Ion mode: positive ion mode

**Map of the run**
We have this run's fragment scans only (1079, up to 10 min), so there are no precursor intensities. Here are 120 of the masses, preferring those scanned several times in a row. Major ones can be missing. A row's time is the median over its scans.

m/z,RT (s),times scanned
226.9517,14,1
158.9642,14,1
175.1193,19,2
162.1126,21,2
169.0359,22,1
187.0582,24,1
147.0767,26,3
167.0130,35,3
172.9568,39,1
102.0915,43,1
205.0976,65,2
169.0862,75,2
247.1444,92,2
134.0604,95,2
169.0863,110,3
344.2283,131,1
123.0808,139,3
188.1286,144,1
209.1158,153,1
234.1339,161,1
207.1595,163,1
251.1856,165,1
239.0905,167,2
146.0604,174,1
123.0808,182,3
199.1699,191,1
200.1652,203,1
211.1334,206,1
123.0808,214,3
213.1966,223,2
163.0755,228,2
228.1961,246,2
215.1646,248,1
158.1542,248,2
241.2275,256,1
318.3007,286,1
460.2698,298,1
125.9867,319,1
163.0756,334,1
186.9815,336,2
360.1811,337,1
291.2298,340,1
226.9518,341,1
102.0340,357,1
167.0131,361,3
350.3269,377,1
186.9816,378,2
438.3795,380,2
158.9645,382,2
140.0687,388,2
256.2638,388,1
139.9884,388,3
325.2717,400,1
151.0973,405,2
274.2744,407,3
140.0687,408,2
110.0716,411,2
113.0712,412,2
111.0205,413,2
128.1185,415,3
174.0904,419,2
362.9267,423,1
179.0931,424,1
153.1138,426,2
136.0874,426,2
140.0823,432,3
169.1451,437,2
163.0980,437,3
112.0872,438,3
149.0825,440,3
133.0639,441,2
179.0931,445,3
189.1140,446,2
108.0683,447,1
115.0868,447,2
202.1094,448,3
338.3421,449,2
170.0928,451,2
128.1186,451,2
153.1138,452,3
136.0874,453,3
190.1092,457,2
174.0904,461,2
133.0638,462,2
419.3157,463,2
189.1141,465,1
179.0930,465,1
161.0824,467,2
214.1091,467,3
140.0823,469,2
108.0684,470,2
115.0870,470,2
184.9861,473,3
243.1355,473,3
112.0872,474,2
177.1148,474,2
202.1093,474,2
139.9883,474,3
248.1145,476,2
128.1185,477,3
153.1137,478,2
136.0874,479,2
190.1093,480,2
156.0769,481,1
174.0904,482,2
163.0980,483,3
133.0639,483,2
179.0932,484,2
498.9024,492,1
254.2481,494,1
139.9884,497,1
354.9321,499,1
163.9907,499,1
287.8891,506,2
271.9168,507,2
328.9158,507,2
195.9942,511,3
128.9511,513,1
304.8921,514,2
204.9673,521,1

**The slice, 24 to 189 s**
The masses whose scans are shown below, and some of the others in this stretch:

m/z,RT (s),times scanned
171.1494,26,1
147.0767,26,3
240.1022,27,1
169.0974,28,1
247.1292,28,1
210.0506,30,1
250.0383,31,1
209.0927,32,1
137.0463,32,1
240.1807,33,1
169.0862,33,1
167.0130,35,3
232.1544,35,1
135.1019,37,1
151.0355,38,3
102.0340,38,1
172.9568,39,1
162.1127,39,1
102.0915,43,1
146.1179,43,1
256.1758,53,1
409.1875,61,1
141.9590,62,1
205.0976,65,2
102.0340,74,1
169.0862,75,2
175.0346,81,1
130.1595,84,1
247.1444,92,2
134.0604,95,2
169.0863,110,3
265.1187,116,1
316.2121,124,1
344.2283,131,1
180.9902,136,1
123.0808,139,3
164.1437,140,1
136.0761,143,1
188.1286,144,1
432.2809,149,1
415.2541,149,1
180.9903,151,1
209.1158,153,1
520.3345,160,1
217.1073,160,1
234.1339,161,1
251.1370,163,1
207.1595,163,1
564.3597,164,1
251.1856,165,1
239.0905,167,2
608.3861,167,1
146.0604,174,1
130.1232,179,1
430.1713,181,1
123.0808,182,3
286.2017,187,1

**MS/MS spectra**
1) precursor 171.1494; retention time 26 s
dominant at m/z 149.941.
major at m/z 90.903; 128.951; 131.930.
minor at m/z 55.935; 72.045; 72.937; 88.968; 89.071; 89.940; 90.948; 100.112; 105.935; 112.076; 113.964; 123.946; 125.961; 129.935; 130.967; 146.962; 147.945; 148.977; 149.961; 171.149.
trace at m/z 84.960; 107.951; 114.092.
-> Ion formula probably C9H19N2O+. This scan alone may not settle the call. Much of the strong signal is not assigned to this ion.

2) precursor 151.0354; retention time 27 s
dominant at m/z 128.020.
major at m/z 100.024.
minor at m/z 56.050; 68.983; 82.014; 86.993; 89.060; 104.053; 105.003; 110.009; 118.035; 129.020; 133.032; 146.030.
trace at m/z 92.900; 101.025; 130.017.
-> Reads as magnesium adduct ion (MgC5H7N2O2+).

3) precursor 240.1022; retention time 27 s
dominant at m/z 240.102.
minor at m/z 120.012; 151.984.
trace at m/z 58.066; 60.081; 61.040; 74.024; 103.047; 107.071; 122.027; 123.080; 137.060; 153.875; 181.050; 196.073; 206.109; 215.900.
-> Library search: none. Formula: undetermined. By mass alone: 74.024 C2H4NO2+, 60.081 C3H10N+, 58.066 C3H8N+.

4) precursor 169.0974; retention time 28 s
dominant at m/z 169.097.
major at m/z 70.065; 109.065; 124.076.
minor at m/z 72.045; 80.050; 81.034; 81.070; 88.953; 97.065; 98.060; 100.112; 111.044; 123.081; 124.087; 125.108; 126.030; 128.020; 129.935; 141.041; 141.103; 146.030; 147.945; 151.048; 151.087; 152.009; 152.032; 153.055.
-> C8H13N2O2+; most likely C8H12N2O2 as [M+H]+. No structure assigned.
Peak assignments: m/z 70.065 C4H8N+ loss of C4H5NO2; m/z 72.045 C3H6NO+ loss of C5H7NO; m/z 80.050 C5H6N+ loss of C3H7NO2; m/z 81.034 C5H5O+ loss of C3H8N2O; m/z 81.070 C6H9+ loss of C2H4N2O2; m/z 97.065 C6H9O+ loss of C2H4N2O; m/z 98.060 C5H8NO+ loss of C3H5NO; m/z 109.065 C7H9O+ loss of CH4N2O; m/z 111.044 C6H7O2+ loss of C2H6N2; m/z 124.076 C7H10NO+ loss of CH3NO; m/z 125.108 C7H13N2+ loss of CO2; m/z 141.103 C7H13N2O+ loss of CO; m/z 151.087 C8H11N2O+ loss of H2O; m/z 169.097 C8H13N2O2+ precursor
Structure candidates for C8H12N2O2 [M+H]+, most likely first: Cyclo(-Ala-Pro), CC1N=C(O)C2CCCN2C1=O, p=0.22; 4-(5-oxopyrrolidin-3-yl)pyrrolidin-2-one, O=C1CC(C2CNC(=O)C2)CN1, p=0.04; CC1C(=O)NC(=O)C2CCCN12, p=0.04; other, p=0.70

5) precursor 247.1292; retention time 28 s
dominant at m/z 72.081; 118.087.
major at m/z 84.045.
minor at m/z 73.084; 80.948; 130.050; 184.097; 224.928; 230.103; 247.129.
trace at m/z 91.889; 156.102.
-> Likely gamma-glutamylvaline, CC(C)C(NC(=O)CCC(N)C(=O)O)C(=O)O (C10H18N2O5, [M+H]+). Class: Carboxylic acids and derivatives.
Peak assignments: m/z 72.081 C4H10N+ valine immonium; m/z 84.045 C4H6NO+; m/z 118.087 C5H12NO2+ from *NC(C(=O)O)C(C)C; m/z 130.050 C5H8NO3+ from *C(=O)CCC(N)C(=O)O; m/z 156.102 C8H14NO2+ loss of C2H5NO3; m/z 184.097 C9H14NO3+ loss of CH5NO2; m/z 230.103 C10H16NO5+ loss of NH3; m/z 247.129 C10H19N2O5+ precursor
Structure candidates for C10H18N2O5 [M+H]+, most likely first: gamma-glutamylvaline, CC(C)C(NC(=O)CCC(N)C(=O)O)C(=O)O, p=0.70; 2-amino-5-[[(1S)-1-carboxybutyl]amino]-5-oxopentanoic acid, CCCC(NC(=O)CCC(N)C(=O)O)C(=O)O, p=0.04; other, p=0.26

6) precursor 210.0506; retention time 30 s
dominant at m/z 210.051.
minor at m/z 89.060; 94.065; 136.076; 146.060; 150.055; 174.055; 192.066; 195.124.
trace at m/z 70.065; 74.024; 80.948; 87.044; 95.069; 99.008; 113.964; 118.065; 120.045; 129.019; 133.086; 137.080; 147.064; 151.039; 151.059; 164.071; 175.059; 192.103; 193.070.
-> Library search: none. Formula: undetermined. By mass alone: 129.019 C5H5O4+, 99.008 C4H3O3+, 89.060 C4H9O2+, 87.044 C4H7O2+, 74.024 C2H4NO2+. Often a marker: 89.060 (polyethylene glycol unit); isomers are possible.

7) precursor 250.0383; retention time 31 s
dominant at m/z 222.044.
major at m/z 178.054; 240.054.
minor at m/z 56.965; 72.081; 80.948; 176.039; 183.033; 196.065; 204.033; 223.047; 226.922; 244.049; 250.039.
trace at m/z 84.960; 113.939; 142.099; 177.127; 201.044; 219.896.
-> Reads as calcium adduct ion (CaC10H12NO4+).

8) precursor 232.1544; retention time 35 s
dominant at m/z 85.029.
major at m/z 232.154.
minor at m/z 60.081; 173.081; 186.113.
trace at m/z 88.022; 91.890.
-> [M+H]+ of CAR 4:0, C11H21NO4 (rule-based lipid annotation).
Peak assignments: m/z 60.081 C3H10N+; m/z 85.029 C4H5O2+; m/z 173.081 C8H13O4+ loss of C3H9N; m/z 186.113 C9H16NO3+ loss of C2H6O; m/z 232.154 C11H22NO4+ precursor

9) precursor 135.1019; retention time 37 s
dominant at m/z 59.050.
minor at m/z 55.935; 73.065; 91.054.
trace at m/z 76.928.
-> C6H15O3+; most likely C6H14O3 as [M+H]+. No structure assigned. Class: Organooxygen compounds.
Peak assignments: m/z 59.050 C3H7O+ loss of C3H8O2; m/z 73.065 C4H9O+ loss of C2H6O2
Structure candidates for C6H14O3 [M+H]+, most likely first: Diglyme, COCCOCCOC, p=0.44; poly(propylene glycol) macromolecule, CC(O)COC(C)CO, p=0.04; other, p=0.52

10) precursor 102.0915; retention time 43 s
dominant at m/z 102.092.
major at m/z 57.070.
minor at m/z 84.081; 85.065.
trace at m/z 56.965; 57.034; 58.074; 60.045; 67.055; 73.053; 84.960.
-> Composition C5H12NO+; not identified further.
Peak assignments: m/z 57.034 C3H5O+ loss of C2H7N; m/z 57.070 C4H9+ loss of CH3NO; m/z 60.045 C2H6NO+ loss of C3H6; m/z 67.055 C5H7+ loss of H2O + NH3; m/z 84.081 C5H10N+ loss of H2O; m/z 85.065 C5H9O+ loss of NH3; m/z 102.092 C5H12NO+ precursor

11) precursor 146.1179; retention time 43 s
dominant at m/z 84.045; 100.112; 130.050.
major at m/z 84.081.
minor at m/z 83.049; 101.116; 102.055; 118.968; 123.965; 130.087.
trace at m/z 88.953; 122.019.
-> Composition C7H16NO2+; not identified further.
Peak assignments: m/z 83.049 C5H7O+; m/z 84.045 C4H6NO+; m/z 84.081 C5H10N+ loss of C2H6O2; m/z 100.112 C6H14N+ loss of CH2O2; m/z 102.055 C4H8NO2+ loss of C3H8; m/z 130.087 C6H12NO2+ loss of CH4

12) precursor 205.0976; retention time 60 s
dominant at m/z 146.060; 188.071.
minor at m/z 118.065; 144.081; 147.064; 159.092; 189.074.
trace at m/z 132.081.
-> [M+H]+, C11H12N2O2, c1(CC(N)C(=O)O)c[nH]c2ccccc12, Tryptophan [level 2] The isomer O=C(O)CNCc1c[nH]c2ccccc12 fits about as well.
Peak assignments: m/z 118.065 C8H8N+ loss of C3H5NO2; m/z 132.081 C9H10N+ loss of C2H3NO2; m/z 144.081 C10H10N+ loss of CH3NO2; m/z 146.060 C9H8NO+ loss of C2H5NO; m/z 159.092 C10H11N2+ loss of CH2O2; m/z 188.071 C11H10NO2+ loss of NH3

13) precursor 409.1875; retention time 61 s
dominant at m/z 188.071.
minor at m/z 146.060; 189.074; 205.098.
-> Appears at about the same time as scan 12, and together they fit one molecule, C11H12N2O2, as [M+H]+ there and [2M+H]+ here. That would make the ion C22H25N4O4+.
Peak assignments: m/z 146.060 C9H8NO+; m/z 188.071 C11H10NO2+; m/z 205.098 C11H13N2O2+

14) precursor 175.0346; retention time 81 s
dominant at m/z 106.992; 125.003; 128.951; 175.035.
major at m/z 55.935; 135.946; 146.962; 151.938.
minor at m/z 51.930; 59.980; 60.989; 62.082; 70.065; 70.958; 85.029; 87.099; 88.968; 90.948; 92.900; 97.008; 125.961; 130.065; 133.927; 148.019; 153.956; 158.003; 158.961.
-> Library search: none. Formula: undetermined.

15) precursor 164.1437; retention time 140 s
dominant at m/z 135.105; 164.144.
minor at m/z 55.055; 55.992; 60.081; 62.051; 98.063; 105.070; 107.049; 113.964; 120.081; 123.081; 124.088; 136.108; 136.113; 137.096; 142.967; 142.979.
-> C11H18N+; most likely C11H17N as [M+H]+. No structure assigned. Class: Benzene and substituted derivatives.
Peak assignments: m/z 55.055 C4H7+; m/z 60.081 C3H10N+; m/z 105.070 C8H9+ loss of C3H9N; m/z 120.081 C8H10N+ loss of C3H8; m/z 135.105 C9H13N+•; m/z 136.113 C9H14N+ loss of C2H4; m/z 164.144 C11H18N+ precursor
Structure candidates for C11H17N [M+H]+, most likely first: N,N-diethyl-3-methylaniline, CCN(CC)c1cccc(C)c1, p=0.39; N,N-diethyl-4-methylaniline, CCN(CC)c1ccc(C)cc1, p=0.04; other, p=0.57

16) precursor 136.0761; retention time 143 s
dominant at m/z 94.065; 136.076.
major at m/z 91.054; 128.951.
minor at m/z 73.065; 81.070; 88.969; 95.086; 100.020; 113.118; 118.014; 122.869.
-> Composition C8H10NO+; not identified further.
Peak assignments: m/z 81.070 C6H9+ loss of C2HNO; m/z 91.054 C7H7+ loss of CH3NO; m/z 94.065 C6H8N+ loss of C2H2O; m/z 136.076 C8H10NO+ precursor

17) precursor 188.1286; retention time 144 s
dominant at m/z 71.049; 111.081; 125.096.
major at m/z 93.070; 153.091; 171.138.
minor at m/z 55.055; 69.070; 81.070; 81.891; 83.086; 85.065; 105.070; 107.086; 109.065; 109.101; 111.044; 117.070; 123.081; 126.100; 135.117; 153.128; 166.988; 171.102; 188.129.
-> C9H18NO3+; most likely C9H14O3 as [M+NH4]+. No structure assigned.
Peak assignments: m/z 55.055 C4H7+; m/z 69.070 C5H9+; m/z 71.049 C4H7O+; m/z 81.070 C6H9+; m/z 83.086 C6H11+; m/z 85.065 C5H9O+; m/z 93.070 C7H9+; m/z 105.070 C8H9+; m/z 107.086 C8H11+; m/z 109.065 C7H9O+; m/z 109.101 C8H13+ loss of CH5NO3; m/z 111.044 C6H7O2+; m/z 111.081 C7H11O+ loss of C2H7NO2; m/z 117.070 C9H9+; m/z 123.081 C8H11O+; m/z 125.096 C8H13O+ loss of CH5NO2; m/z 153.091 C9H13O2+ loss of H2O + NH3; m/z 171.102 C9H15O3+ loss of NH3; m/z 188.129 C9H18NO3+ precursor

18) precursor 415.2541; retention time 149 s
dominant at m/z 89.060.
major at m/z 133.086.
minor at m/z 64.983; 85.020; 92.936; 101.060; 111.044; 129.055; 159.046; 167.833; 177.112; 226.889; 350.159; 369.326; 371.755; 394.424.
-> Likely Nonaethylene glycol, OCCOCCOCCOCCOCCOCCOCCOCCOCCO (C18H38O10, [M+H]+). Class: Organooxygen compounds.
Peak assignments: m/z 89.060 C4H9O2+ from *CCOCCO; m/z 101.060 C5H9O2+; m/z 111.044 C6H7O2+; m/z 129.055 C6H9O3+; m/z 133.086 C6H13O3+ from *CCOCCOCCO; m/z 177.112 C8H17O4+ from *CCOCCOCCOCCO
Structure candidates for C18H38O10 [M+H]+, most likely first: Nonaethylene glycol, OCCOCCOCCOCCOCCOCCOCCOCCOCCO, p=0.87; other, p=0.13

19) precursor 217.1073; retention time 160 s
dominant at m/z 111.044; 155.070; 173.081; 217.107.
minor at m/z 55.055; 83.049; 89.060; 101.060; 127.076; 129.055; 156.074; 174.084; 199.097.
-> Composition C10H17O5+; not identified further.
Peak assignments: m/z 55.055 C4H7+; m/z 83.049 C5H7O+; m/z 89.060 C4H9O2+; m/z 101.060 C5H9O2+; m/z 111.044 C6H7O2+; m/z 127.076 C7H11O2+ loss of C3H6O3; m/z 129.055 C6H9O3+ loss of C4H8O2; m/z 155.070 C8H11O3+ loss of C2H6O2; m/z 173.081 C8H13O4+ loss of C2H4O; m/z 199.097 C10H15O4+ loss of H2O; m/z 217.107 C10H17O5+ precursor

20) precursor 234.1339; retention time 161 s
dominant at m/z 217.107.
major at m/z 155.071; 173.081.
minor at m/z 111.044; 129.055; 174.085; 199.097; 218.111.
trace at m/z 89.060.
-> Composition C10H20NO5+; not identified further.
Peak assignments: m/z 89.060 C4H9O2+; m/z 111.044 C6H7O2+; m/z 129.055 C6H9O3+; m/z 155.071 C8H11O3+; m/z 173.081 C8H13O4+ loss of C2H7NO; m/z 199.097 C10H15O4+ loss of H2O + NH3; m/z 217.107 C10H17O5+ loss of NH3

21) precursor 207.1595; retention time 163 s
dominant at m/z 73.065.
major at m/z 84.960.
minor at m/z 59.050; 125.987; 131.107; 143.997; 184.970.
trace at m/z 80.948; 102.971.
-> C10H23O4+; most likely C10H22O4 as [M+H]+. No structure assigned. Class: Organooxygen compounds.
Peak assignments: m/z 59.050 C3H7O+; m/z 73.065 C4H9O+; m/z 131.107 C7H15O2+ loss of C3H8O2
Structure candidates for C10H22O4 [M+H]+, most likely first: COCC(C)OCC(C)OCC(C)O, p=0.48; 2-[2-(2-methoxypropoxy)propoxy]propan-1-ol, COC(C)COC(C)COC(C)CO, p=0.11; 2-[1-(1-methoxypropan-2-yloxy)propan-2-yloxy]propan-1-ol, COCC(C)OCC(C)OC(C)CO, p=0.04; 1-[1-(2-methoxypropoxy)propan-2-yloxy]propan-2-ol, COC(C)COCC(C)OCC(C)O, p=0.04; other, p=0.33

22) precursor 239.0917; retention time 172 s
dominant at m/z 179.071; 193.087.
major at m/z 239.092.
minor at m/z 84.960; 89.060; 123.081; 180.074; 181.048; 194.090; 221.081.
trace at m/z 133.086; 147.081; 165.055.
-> C12H15O5+; most likely C12H14O5 as [M+H]+. No structure assigned.
Peak assignments: m/z 89.060 C4H9O2+; m/z 123.081 C8H11O+; m/z 147.081 C10H11O+ loss of C2H4O4; m/z 165.055 C9H9O3+ loss of C3H6O2; m/z 179.071 C10H11O3+ loss of C2H4O2; m/z 193.087 C11H13O3+ loss of CH2O2; m/z 221.081 C12H13O4+ loss of H2O; m/z 239.092 C12H15O5+ precursor
Structure candidates for C12H14O5 [M+H]+, most likely first: 3-carboxy-4-methyl-5-propylene-2-furanpropanoic acid, CC=Cc1oc(CCC(=O)O)c(C(=O)O)c1C, p=0.25; 3,4-dimethyl-5-carboxyethyl-2-furanacrylic acid, Cc1c(C=CC(=O)O)oc(CCC(=O)O)c1C, p=0.14; CC1=CC(=O)C(CC(=O)O)(CC(=O)O)C(C)=C1, p=0.04; CC1=CC=C(C)C(CC(=O)O)(CC(=O)O)C1=O, p=0.03; other, p=0.54

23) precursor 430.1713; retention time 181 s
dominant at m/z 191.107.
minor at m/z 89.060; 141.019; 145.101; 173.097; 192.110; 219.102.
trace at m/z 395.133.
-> Tentatively CC(Cc1ccc(C(C)C(=O)OC2OC(C(=O)O)C(O)C(O)C2O)cc1)C(=O)O or a related isomer (C19H24O10, [M+NH4]+).
Peak assignments: m/z 89.060 C4H9O2+; m/z 141.019 C6H5O4+; m/z 145.101 C11H13+; m/z 173.097 C12H13O+; m/z 191.107 C12H15O2+; m/z 219.102 C13H15O3+; m/z 395.133 C19H23O9+ loss of H2O + NH3
Structure candidates for C19H24O10 [M+NH4]+, most likely first: CC(Cc1ccc(C(C)C(=O)OC2OC(C(=O)O)C(O)C(O)C2O)cc1)C(=O)O, p=0.17; other, p=0.83

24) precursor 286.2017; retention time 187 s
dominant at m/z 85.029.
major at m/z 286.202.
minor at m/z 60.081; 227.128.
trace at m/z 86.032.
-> Composition C15H28NO4+; not identified further. Class: Fatty Acyls.
Peak assignments: m/z 60.081 C3H10N+; m/z 85.029 C4H5O2+; m/z 227.128 C12H19O4+ loss of C3H9N; m/z 286.202 C15H28NO4+ precursor

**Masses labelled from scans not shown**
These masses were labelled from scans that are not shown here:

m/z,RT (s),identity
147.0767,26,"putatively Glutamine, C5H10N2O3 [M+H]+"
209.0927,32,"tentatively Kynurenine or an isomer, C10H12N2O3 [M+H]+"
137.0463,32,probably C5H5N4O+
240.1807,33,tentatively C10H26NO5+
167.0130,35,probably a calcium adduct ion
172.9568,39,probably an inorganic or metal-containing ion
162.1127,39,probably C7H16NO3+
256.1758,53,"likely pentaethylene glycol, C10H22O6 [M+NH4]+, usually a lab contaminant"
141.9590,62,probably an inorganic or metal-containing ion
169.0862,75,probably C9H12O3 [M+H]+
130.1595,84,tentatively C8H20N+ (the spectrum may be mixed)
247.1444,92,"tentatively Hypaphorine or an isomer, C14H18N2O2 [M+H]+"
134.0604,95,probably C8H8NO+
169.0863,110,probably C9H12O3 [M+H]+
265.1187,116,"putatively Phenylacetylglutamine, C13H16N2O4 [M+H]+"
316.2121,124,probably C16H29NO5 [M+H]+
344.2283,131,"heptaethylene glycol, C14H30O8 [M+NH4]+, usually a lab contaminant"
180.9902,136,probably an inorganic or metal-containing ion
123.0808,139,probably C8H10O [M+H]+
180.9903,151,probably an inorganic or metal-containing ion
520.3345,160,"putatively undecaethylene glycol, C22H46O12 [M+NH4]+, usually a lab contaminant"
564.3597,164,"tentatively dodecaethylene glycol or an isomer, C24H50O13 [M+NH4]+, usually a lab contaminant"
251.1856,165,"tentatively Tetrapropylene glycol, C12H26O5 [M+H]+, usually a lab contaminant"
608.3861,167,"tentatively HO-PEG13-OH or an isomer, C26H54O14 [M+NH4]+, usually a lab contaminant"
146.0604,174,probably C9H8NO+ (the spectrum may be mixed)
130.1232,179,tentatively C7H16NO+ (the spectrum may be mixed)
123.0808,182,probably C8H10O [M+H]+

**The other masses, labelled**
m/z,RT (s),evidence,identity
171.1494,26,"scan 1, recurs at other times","tentatively C9H19N2O+ (the spectrum may be mixed) (perhaps background, or a peak's tail)"
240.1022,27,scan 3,unknown
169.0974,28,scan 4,probably C8H12N2O2 [M+H]+
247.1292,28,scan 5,"likely gamma-glutamylvaline, C10H18N2O5 [M+H]+"
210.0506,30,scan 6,unknown
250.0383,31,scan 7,probably a calcium adduct ion
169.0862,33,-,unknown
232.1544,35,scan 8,"CAR 4:0, C11H21NO4 [M+H]+"
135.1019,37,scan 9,probably C6H14O3 [M+H]+
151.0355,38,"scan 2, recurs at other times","probably a magnesium adduct ion (perhaps background, or a peak's tail)"
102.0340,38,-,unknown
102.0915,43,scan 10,C5H12NO+
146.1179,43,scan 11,C7H16NO2+
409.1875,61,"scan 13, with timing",probably [2M+H]+ of the molecule that gives 205.0976 (putatively Tryptophan or an isomer)
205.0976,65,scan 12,"putatively Tryptophan or an isomer, C11H12N2O2 [M+H]+"
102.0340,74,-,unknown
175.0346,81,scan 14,unknown
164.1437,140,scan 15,probably C11H17N [M+H]+
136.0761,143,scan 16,C8H10NO+
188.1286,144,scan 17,probably C9H14O3 [M+NH4]+
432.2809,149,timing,"probably [M+NH4]+ of the molecule that gives 415.2541 (likely Nonaethylene glycol), usually a lab contaminant"
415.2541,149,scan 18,"likely Nonaethylene glycol, C18H38O10 [M+H]+, usually a lab contaminant"
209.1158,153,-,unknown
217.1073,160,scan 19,C10H17O5+
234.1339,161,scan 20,C10H20NO5+
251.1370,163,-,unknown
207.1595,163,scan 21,probably C10H22O4 [M+H]+
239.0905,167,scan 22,probably C12H14O5 [M+H]+
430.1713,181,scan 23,"tentatively CC(Cc1ccc(C(C)C(=O)OC2OC(C(=O)O)C(O)C(O)C2O)cc1)C(=O)O or an isomer, C19H24O10 [M+NH4]+"
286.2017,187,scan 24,C15H28NO4+

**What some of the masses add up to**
- At 65 s, 2 masses probably come from one molecule, putatively Tryptophan or an isomer (C11H12N2O2): 205.0976 [M+H]+ and 409.1875 [2M+H]+.
- At 149 s, 2 masses probably come from one molecule, likely Nonaethylene glycol (C18H38O10), usually a lab contaminant: 415.2541 [M+H]+ and 432.2809 [M+NH4]+.